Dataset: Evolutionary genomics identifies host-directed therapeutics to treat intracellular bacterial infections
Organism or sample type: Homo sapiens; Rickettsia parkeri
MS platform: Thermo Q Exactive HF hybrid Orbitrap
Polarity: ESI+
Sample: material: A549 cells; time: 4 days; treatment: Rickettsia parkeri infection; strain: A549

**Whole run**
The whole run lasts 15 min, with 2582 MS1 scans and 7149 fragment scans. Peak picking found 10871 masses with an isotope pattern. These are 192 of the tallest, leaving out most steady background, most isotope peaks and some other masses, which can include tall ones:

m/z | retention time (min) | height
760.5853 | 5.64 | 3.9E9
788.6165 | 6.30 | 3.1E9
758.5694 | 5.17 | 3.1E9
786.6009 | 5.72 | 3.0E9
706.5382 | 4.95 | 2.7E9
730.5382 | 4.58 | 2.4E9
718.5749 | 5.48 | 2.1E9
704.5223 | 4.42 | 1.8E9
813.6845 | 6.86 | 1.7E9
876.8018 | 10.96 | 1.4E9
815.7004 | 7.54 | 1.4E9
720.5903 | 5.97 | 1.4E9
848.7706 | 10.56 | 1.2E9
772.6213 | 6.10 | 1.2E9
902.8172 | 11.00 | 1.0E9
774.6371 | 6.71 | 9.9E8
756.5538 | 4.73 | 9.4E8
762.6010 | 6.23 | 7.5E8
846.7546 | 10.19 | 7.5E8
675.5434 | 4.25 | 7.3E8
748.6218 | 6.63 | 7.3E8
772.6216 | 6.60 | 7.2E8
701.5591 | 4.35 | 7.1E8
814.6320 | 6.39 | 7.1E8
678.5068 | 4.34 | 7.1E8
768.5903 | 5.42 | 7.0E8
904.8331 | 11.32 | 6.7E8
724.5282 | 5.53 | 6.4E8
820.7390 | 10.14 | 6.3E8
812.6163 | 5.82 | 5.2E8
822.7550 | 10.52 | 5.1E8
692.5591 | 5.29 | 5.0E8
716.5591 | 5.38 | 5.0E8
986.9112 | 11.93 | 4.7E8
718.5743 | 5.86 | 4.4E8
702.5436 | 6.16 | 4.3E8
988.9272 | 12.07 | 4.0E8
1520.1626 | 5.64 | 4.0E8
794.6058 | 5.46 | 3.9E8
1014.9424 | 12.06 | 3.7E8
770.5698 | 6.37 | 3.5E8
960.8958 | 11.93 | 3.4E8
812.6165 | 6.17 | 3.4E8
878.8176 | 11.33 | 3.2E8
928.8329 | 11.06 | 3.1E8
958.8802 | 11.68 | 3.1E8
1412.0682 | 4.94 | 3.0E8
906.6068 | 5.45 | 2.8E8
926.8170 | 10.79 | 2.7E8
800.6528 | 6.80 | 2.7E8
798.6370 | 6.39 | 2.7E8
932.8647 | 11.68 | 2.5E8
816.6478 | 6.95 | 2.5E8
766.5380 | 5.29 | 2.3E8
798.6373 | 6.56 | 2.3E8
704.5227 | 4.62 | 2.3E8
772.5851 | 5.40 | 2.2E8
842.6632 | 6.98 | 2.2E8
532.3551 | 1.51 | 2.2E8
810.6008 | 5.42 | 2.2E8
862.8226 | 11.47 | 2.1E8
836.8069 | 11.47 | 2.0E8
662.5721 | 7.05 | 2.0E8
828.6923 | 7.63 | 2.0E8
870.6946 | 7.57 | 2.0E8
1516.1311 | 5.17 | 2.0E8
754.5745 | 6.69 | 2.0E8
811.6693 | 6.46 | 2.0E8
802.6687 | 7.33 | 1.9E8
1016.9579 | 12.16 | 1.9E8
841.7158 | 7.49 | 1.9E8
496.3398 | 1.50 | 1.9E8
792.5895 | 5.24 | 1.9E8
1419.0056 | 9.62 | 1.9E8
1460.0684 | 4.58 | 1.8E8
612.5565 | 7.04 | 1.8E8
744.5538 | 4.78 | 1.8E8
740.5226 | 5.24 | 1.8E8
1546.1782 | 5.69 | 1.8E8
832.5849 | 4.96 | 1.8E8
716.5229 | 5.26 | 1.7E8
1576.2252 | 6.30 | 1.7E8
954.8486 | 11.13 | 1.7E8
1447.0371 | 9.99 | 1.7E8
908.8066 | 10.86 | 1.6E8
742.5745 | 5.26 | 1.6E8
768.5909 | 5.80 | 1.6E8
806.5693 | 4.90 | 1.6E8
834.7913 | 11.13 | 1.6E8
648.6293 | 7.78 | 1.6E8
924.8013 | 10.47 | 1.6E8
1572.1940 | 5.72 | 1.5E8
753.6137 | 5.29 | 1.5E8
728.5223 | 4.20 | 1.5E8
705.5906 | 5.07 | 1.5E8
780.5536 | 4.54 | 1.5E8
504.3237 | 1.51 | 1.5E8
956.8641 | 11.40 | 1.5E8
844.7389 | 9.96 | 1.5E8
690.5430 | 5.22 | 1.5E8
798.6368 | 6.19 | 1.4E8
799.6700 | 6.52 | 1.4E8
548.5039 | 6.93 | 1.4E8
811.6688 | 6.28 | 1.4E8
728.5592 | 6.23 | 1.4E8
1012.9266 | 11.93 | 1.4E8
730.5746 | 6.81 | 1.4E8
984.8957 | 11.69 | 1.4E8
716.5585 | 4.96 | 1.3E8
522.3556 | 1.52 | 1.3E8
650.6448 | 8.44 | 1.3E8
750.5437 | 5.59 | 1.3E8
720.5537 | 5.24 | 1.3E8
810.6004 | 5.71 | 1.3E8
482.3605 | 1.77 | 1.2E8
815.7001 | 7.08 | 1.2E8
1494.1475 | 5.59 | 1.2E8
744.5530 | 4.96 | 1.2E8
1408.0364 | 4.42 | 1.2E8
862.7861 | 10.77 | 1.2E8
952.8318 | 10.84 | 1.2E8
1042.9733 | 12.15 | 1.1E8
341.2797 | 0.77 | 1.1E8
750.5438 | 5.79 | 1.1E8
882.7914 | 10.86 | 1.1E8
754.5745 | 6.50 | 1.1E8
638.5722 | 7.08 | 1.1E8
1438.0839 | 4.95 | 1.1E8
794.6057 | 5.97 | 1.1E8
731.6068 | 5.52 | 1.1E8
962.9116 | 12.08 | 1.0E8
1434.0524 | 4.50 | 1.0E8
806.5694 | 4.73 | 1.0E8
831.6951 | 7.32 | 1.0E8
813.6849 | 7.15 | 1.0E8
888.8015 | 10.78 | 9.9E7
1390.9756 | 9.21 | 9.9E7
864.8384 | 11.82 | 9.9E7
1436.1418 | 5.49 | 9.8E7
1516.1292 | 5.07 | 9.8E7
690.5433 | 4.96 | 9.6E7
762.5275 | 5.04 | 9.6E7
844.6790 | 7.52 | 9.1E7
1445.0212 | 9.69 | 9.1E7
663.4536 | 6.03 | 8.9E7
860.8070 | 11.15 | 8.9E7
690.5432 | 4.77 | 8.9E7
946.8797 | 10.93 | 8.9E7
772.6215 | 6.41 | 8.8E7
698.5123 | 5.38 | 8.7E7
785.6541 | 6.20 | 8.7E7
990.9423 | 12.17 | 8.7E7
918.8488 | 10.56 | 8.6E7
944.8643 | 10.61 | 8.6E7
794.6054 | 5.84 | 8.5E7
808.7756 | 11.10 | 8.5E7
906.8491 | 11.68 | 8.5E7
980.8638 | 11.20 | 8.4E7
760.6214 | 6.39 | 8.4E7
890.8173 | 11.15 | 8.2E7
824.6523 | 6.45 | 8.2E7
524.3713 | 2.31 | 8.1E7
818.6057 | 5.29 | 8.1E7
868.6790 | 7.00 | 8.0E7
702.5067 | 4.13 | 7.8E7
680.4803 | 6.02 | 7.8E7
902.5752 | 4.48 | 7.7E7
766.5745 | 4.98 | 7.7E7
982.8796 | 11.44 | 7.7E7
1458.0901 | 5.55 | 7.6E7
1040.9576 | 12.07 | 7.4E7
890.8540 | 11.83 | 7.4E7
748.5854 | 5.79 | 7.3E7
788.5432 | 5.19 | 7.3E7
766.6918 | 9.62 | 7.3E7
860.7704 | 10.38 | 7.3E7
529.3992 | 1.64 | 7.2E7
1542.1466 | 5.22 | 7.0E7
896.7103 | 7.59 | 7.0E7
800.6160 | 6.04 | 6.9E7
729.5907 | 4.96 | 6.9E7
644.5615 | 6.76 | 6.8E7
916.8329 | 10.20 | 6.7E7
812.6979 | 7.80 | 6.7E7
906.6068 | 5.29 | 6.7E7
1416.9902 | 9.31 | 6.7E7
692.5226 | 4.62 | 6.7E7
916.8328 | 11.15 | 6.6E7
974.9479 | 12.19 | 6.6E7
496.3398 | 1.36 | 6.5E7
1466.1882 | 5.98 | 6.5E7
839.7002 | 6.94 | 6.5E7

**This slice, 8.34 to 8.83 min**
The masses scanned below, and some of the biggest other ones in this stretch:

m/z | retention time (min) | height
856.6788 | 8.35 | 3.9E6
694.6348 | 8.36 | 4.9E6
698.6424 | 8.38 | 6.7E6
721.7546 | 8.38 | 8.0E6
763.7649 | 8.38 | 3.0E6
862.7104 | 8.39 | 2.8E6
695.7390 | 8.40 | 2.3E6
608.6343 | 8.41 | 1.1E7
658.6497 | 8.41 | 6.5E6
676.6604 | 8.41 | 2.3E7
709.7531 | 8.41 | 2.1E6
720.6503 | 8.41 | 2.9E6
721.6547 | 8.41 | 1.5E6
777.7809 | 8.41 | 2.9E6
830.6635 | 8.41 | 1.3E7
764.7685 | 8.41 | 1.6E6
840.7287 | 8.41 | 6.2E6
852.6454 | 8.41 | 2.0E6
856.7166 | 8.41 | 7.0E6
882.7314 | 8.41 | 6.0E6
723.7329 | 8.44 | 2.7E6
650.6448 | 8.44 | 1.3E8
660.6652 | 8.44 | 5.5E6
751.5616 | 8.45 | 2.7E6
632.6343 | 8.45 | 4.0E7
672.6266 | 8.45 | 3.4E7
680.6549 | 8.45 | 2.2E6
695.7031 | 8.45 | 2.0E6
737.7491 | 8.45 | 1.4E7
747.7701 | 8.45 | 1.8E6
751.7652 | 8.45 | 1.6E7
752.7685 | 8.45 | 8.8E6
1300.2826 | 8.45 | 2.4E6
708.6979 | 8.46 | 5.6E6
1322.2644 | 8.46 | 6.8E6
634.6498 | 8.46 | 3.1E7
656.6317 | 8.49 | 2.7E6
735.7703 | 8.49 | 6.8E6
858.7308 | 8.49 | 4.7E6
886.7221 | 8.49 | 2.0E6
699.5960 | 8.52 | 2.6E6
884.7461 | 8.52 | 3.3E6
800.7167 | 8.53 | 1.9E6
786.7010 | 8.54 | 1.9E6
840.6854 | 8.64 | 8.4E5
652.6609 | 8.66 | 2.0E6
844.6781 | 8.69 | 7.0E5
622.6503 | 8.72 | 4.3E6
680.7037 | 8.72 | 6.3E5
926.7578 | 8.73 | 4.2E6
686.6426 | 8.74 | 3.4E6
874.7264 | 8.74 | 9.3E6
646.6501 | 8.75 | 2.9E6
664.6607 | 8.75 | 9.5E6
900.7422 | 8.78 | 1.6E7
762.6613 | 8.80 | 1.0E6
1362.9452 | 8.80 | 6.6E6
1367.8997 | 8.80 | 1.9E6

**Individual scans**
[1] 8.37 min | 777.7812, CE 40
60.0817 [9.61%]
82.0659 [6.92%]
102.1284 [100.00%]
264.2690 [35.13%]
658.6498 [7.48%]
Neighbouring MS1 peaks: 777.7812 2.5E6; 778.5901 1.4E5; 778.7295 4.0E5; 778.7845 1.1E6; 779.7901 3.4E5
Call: Tentative composition C50H101N2O3+.
Fragment ions:
60.0817 C3H10N+
82.0659 C5H8N+
102.1284 C6H16N+

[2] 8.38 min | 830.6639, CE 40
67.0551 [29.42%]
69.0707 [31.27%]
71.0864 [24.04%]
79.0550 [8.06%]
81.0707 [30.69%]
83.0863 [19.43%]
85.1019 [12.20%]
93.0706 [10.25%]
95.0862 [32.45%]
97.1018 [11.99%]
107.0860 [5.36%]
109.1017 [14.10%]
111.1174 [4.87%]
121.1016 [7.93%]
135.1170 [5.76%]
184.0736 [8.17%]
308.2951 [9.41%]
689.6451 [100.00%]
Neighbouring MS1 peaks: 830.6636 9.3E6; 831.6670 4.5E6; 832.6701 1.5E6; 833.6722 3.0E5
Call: Composition C47H93NO8P+; not identified further.
Fragment ions:
67.0551 C5H7+
69.0707 C5H9+
71.0864 C5H11+
79.0550 C6H7+
81.0707 C6H9+
83.0863 C6H11+
85.1019 C6H13+
93.0706 C7H9+
95.0862 C7H11+
97.1018 C7H13+
107.0860 C8H11+
109.1017 C8H13+
111.1174 C8H15+
121.1016 C9H13+
135.1170 C10H15+
184.0736 C5H15NO4P+

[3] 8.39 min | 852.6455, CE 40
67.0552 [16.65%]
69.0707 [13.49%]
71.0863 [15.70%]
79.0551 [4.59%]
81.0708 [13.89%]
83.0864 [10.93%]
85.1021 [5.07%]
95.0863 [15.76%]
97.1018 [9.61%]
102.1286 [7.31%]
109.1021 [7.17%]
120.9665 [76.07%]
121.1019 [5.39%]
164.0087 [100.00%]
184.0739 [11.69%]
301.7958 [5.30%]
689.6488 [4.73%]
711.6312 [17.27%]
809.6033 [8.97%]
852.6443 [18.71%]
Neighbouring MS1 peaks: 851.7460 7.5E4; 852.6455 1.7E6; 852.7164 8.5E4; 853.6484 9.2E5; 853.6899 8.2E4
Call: Tentative composition C47H92NNaO8P+. Likely class: Glycerophospholipids.
Fragment ions:
67.0552 C5H7+
69.0707 C5H9+
71.0863 C5H11+
79.0551 C6H7+
81.0708 C6H9+
83.0864 C6H11+
85.1021 C6H13+
95.0863 C7H11+
97.1018 C7H13+
102.1286 C6H16N+
109.1021 C8H13+
121.1019 C9H13+
164.0087 C2H8NNaO4P+
689.6488 C45H85O4+
711.6312 C45H84NaO4+
852.6443 C47H92NNaO8P+ precursor

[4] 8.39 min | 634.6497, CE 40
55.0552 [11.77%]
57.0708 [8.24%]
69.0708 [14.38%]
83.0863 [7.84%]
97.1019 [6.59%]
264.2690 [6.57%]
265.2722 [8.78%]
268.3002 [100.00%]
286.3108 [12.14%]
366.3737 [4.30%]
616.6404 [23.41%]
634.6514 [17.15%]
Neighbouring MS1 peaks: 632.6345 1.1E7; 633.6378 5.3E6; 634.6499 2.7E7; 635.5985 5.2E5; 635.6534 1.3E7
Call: Composition C42H84NO2+; not identified further.

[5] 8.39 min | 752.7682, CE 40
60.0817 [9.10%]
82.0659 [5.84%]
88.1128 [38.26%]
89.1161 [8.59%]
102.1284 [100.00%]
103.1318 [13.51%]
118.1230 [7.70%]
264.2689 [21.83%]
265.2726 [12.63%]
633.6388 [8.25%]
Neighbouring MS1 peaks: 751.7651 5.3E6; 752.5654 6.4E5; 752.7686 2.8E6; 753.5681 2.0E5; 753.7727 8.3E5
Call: Low-mass fragments fit 118.1230 C6H16NO+, 102.1284 C6H16N+, 88.1128 C5H14N+, 82.0659 C5H8N+, 60.0817 C3H10N+. Formula: undetermined. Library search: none.

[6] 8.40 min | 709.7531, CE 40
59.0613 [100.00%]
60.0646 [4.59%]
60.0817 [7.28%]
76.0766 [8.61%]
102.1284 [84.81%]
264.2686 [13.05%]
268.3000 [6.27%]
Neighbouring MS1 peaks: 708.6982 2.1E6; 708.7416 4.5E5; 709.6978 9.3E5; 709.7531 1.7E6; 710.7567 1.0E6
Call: Low-mass fragments fit 102.1284 C6H16N+, 76.0766 C3H10NO+. Tentative formulas, best first: C46H97N2O2+, score 0.12. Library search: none.

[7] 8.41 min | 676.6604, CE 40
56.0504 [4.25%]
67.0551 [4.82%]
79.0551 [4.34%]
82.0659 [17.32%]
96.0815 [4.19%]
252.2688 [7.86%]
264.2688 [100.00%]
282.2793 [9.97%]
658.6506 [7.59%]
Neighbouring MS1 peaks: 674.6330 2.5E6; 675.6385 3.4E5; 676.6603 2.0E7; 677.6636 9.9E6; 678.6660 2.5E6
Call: Level 3: Cer 18:1;O2/26:1 | C44H85NO3 | [M+H]+.
Fragment ions:
56.0504 C3H6N+
67.0551 C5H7+
79.0551 C6H7+
82.0659 C5H8N+
96.0815 C6H10N+

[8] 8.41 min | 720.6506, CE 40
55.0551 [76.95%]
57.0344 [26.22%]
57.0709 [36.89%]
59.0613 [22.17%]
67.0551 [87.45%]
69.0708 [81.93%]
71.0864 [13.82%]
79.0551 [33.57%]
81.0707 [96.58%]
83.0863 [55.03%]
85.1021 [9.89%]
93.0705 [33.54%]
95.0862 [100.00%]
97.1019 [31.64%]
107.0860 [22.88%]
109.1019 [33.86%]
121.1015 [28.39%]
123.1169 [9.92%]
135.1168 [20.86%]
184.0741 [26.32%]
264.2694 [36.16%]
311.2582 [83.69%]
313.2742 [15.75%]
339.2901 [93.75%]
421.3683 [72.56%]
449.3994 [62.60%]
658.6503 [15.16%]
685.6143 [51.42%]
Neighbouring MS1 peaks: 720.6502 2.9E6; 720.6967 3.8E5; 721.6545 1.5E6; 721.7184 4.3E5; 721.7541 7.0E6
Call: Lipid: DG 42:3 (C45H82O5, [M+NH4]+).
Fragment ions:
55.0551 C4H7+
57.0344 C3H5O+
57.0709 C4H9+
67.0551 C5H7+
69.0708 C5H9+
71.0864 C5H11+
79.0551 C6H7+
81.0707 C6H9+
83.0863 C6H11+
85.1021 C6H13+
93.0705 C7H9+
95.0862 C7H11+
97.1019 C7H13+
107.0860 C8H11+
109.1019 C8H13+
121.1015 C9H13+
123.1169 C9H15+
135.1168 C10H15+
264.2694 C18H34N+

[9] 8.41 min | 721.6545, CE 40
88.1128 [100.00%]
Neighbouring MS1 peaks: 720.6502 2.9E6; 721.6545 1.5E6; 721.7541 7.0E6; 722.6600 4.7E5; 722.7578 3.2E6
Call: Composition C45H86NO5+; not identified further. The selected precursor is its M+1 isotope peak. The spectrum may be mixed.

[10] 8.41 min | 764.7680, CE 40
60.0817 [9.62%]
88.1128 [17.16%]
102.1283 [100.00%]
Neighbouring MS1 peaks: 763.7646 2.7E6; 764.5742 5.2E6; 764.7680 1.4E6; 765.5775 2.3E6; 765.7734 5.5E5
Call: Low-mass fragments fit 102.1283 C6H16N+, 88.1128 C5H14N+, 60.0817 C3H10N+. Formula: undetermined. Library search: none. The spectrum may be mixed.

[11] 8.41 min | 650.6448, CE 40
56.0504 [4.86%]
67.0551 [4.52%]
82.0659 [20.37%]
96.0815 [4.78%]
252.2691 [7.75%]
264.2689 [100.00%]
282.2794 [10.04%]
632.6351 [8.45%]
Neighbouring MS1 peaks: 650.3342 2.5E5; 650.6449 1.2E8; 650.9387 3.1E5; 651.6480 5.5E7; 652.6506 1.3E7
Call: Level 3: Cer 18:1;O2/24:0 | C42H83NO3 | [M+H]+.
Fragment ions:
56.0504 C3H6N+
67.0551 C5H7+
82.0659 C5H8N+
96.0815 C6H10N+

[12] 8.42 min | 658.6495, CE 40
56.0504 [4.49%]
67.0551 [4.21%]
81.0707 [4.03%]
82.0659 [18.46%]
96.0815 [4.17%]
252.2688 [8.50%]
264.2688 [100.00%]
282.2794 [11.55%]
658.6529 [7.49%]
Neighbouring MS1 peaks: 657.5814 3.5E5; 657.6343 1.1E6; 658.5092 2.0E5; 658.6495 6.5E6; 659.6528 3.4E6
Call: Comes out with scan 7, and the two masses fit one molecule, C44H85NO3, as [M+H]+ there and [M+H-H2O]+ here. That would make the ion C44H84NO2+.

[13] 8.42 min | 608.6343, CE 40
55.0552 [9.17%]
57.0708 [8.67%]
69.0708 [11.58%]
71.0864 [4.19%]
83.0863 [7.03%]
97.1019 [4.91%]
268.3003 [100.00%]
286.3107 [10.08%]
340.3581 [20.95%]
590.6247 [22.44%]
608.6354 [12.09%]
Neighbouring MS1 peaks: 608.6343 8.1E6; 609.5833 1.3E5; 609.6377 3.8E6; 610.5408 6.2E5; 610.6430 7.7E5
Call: Composition C40H82NO2+; not identified further.

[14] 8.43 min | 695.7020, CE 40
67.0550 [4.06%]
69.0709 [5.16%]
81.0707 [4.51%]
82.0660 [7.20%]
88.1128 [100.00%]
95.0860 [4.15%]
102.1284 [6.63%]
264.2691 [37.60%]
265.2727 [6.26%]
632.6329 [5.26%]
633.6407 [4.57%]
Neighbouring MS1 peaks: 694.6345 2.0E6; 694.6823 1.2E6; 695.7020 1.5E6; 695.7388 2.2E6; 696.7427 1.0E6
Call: Tentatively the lipid Cer 44:1;O2 (C44H87NO3, [M+NH4]+). The spectrum may be mixed.
Fragment ions:
67.0550 C5H7+
69.0709 C5H9+
81.0707 C6H9+
82.0660 C5H8N+
88.1128 C5H14N+
95.0860 C7H11+
102.1284 C6H16N+

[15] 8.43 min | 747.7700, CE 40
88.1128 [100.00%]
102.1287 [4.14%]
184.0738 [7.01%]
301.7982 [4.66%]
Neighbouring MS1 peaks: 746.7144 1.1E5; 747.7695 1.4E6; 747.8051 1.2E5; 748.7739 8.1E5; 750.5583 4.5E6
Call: Tentative formulas, best first: C49H99N2O2+, score 0.81. Top candidate: [M+H]+ of C49H98N2O2. Assuming C49H99N2O2+: peaks explained: 102.1287 C6H16N+, 88.1128 C5H14N+. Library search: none.

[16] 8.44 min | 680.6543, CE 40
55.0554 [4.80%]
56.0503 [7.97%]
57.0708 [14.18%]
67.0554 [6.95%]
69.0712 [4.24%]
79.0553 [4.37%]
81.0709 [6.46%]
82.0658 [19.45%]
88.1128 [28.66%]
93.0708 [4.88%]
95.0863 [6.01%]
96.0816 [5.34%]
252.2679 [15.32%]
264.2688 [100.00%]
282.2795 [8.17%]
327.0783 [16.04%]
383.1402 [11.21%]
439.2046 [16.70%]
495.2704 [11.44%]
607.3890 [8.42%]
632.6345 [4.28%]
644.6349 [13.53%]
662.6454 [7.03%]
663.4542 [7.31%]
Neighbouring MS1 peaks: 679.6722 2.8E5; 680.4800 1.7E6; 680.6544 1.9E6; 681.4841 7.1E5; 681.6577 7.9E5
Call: Composition C43H86NO4+; not identified further. The spectrum may be mixed.

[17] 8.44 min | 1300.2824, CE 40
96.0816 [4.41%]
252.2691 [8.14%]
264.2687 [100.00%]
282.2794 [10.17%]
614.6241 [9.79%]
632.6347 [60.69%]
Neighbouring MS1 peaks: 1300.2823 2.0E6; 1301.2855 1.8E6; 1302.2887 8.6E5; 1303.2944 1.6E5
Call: Elutes with scan 11, and together they fit one molecule, C42H83NO3, as [M+H]+ there and [2M+H]+ here. The ion is then C84H167N2O6+.

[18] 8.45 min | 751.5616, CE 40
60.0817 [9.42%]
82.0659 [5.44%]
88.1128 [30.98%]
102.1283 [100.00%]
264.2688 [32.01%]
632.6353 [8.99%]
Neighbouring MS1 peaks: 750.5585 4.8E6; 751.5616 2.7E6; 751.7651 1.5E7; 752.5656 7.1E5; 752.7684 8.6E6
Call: Low-mass fragments fit 102.1283 C6H16N+, 88.1128 C5H14N+, 82.0659 C5H8N+, 60.0817 C3H10N+. Formula: undetermined. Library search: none. The spectrum may be mixed.

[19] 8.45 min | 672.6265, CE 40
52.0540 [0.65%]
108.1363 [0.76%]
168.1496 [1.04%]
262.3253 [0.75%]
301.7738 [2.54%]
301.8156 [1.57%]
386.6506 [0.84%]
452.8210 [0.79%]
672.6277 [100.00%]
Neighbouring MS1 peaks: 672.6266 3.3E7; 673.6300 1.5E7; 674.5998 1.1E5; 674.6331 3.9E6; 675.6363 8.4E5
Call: Appears at about the same time as scan 11, and the two masses fit one molecule, C42H83NO3, as [M+H]+ there and [M+Na]+ here. That would make the ion C42H83NNaO3+.

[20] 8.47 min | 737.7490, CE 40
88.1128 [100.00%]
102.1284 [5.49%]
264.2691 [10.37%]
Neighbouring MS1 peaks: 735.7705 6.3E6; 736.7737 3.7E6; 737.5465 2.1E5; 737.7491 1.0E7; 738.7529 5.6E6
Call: Formula C47H96N2O3 ([M+H]+), rings plus double bonds: 1. No structure assigned.
Fragment ions:
88.1128 C5H14N+
102.1284 C6H16N+

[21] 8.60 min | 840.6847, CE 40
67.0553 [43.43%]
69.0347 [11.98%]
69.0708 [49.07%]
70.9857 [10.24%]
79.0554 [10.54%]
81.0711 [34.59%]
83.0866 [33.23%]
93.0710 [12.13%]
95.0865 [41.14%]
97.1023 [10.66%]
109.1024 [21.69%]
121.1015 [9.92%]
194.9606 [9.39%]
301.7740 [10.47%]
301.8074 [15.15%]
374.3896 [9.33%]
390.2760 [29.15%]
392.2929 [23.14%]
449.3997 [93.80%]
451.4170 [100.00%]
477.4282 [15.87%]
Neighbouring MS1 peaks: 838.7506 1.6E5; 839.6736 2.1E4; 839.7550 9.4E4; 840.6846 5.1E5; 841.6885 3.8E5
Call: Composition C49H95NO7P+; not identified further. Likely class: Glycerophospholipids.
Fragment ions:
67.0553 C5H7+
69.0347 C4H5O+
69.0708 C5H9+
79.0554 C6H7+
81.0711 C6H9+
83.0866 C6H11+
93.0710 C7H9+
95.0865 C7H11+
97.1023 C7H13+
109.1024 C8H13+
121.1015 C9H13+
451.4170 C29H55O3+

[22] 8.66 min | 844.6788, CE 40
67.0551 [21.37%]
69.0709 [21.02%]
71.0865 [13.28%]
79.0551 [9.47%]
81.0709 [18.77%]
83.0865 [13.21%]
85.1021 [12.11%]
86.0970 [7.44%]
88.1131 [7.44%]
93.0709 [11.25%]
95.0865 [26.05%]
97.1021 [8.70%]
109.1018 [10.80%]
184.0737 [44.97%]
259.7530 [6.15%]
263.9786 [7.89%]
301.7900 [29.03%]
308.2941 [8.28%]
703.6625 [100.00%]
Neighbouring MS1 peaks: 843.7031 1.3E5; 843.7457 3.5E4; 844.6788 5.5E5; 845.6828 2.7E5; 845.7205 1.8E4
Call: Composition C48H95NO8P+; not identified further.
Fragment ions:
67.0551 C5H7+
69.0709 C5H9+
71.0865 C5H11+
79.0551 C6H7+
81.0709 C6H9+
83.0865 C6H11+
85.1021 C6H13+
86.0970 C5H12N+
88.1131 C5H14N+
93.0709 C7H9+
95.0865 C7H11+
97.1021 C7H13+
109.1018 C8H13+
184.0737 C5H15NO4P+
703.6625 C46H87O4+

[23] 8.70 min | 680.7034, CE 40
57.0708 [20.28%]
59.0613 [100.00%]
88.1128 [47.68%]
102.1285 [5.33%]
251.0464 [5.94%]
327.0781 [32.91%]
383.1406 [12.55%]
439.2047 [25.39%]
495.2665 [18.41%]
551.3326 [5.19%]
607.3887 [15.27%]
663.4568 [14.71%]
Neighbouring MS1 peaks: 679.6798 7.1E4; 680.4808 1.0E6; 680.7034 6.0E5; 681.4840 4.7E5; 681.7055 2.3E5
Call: Low-mass fragments fit 102.1285 C6H16N+, 88.1128 C5H14N+, 59.0613 C2H7N2+. Formula: undetermined. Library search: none. The spectrum may be mixed.

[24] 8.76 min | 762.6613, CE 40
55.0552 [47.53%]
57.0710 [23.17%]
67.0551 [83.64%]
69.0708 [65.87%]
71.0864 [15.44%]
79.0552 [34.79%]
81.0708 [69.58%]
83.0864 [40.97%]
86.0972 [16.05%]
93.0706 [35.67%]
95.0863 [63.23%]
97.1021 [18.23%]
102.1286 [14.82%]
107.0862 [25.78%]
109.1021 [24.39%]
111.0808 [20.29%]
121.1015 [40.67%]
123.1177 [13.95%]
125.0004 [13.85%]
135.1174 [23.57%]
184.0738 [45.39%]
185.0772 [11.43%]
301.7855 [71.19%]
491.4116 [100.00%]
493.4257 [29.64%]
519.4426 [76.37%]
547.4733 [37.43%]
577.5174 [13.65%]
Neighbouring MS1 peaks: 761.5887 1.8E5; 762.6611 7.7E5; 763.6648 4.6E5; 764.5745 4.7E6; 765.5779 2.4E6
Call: Precursor ion composition C47H88NO6+; no structure assigned.
Fragment ions:
55.0552 C4H7+
57.0710 C4H9+
67.0551 C5H7+
69.0708 C5H9+
71.0864 C5H11+
79.0552 C6H7+
81.0708 C6H9+
83.0864 C6H11+
86.0972 C5H12N+
93.0706 C7H9+
95.0863 C7H11+
97.1021 C7H13+
102.1286 C6H16N+
107.0862 C8H11+
109.1021 C8H13+
111.0808 C7H11O+
121.1015 C9H13+
123.1177 C9H15+
135.1174 C10H15+
491.4116 C31H55O4+
519.4426 C33H59O4+

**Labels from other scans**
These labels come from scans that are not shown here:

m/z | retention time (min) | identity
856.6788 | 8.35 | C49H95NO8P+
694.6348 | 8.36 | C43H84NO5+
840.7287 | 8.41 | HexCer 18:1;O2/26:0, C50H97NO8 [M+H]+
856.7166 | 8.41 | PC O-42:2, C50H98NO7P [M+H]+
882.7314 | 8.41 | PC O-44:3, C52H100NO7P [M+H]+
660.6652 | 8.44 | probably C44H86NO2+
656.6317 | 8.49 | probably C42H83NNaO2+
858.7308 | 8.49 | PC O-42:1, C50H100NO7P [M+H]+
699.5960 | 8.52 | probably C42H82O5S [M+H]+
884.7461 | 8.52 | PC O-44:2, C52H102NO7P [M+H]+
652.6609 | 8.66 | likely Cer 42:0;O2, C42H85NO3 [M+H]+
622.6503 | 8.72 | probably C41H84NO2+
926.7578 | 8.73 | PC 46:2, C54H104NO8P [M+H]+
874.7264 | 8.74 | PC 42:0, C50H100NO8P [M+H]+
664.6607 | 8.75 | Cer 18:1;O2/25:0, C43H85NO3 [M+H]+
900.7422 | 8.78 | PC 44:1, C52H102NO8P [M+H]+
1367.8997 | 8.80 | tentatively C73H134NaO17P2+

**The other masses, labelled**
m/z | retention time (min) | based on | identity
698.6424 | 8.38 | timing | probably [M+Na]+ of the molecule that gives 676.6604 (Cer 18:1;O2/26:1)
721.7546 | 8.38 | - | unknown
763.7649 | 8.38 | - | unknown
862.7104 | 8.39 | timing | probably [M+Na]+ of the molecule that gives 840.7287 (HexCer 18:1;O2/26:0)
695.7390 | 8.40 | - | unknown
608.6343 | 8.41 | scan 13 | probably C40H82NO2+
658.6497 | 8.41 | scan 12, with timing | probably [M+H-H2O]+ of the molecule that gives 676.6604 (Cer 18:1;O2/26:1)
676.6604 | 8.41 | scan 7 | Cer 18:1;O2/26:1, C44H85NO3 [M+H]+
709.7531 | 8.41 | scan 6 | unknown
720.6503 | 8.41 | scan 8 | DG 42:3, C45H82O5 [M+NH4]+
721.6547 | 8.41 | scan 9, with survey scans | probably an isotope peak of 720.6503
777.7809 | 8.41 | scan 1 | tentatively C50H101N2O3+
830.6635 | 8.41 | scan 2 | C47H93NO8P+
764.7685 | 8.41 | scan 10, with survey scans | probably an isotope peak of 763.7649
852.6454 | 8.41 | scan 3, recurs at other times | tentatively C47H92NNaO8P+ (perhaps background, or a peak's tail)
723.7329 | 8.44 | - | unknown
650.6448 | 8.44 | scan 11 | Cer 18:1;O2/24:0, C42H83NO3 [M+H]+
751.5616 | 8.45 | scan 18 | unknown
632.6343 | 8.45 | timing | probably [M+H-H2O]+ of the molecule that gives 650.6448 (Cer 18:1;O2/24:0)
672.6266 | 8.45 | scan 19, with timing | probably [M+Na]+ of the molecule that gives 650.6448 (Cer 18:1;O2/24:0)
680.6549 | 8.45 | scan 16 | probably C43H86NO4+ (the spectrum may be mixed)
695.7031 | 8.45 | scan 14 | tentatively Cer 44:1;O2, C44H87NO3 [M+NH4]+ (the spectrum may be mixed)
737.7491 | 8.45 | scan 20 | probably C47H96N2O3 [M+H]+
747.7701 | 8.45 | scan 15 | unknown
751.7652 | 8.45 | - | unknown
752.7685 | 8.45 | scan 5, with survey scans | probably an isotope peak of 751.7652
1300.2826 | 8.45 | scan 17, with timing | probably [2M+H]+ of the molecule that gives 650.6448 (Cer 18:1;O2/24:0)
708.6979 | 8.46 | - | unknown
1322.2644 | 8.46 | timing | probably [2M+Na]+ of the molecule that gives 650.6448 (Cer 18:1;O2/24:0)
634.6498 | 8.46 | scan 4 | probably C42H84NO2+
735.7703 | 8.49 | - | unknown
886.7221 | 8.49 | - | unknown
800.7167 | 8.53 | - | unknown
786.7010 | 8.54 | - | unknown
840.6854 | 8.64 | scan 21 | C49H95NO7P+
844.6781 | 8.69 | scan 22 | C48H95NO8P+
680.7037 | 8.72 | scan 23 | unknown
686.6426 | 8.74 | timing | probably [M+Na]+ of the molecule that gives 664.6607 (Cer 18:1;O2/25:0)
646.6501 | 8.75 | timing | probably [M+H-H2O]+ of the molecule that gives 664.6607 (Cer 18:1;O2/25:0)
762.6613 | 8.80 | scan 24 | C47H88NO6+
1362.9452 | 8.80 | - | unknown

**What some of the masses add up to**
- At 8.41 min, 3 masses probably come from one molecule, Cer 18:1;O2/26:1 (C44H85NO3): 676.6604 [M+H]+, 698.6424 [M+Na]+ and 658.6497 [M+H-H2O]+.
- At 8.41 min, 2 masses probably come from one molecule, HexCer 18:1;O2/26:0 (C50H97NO8): 840.7287 [M+H]+ and 862.7104 [M+Na]+.
- At 8.44 min, 5 masses probably come from one molecule, Cer 18:1;O2/24:0 (C42H83NO3): 650.6448 [M+H]+, 672.6266 [M+Na]+, 632.6343 [M+H-H2O]+, 1300.2826 [2M+H]+ and 1322.2644 [2M+Na]+.
- At 8.75 min, 3 masses probably come from one molecule, Cer 18:1;O2/25:0 (C43H85NO3): 664.6607 [M+H]+, 686.6426 [M+Na]+ and 646.6501 [M+H-H2O]+.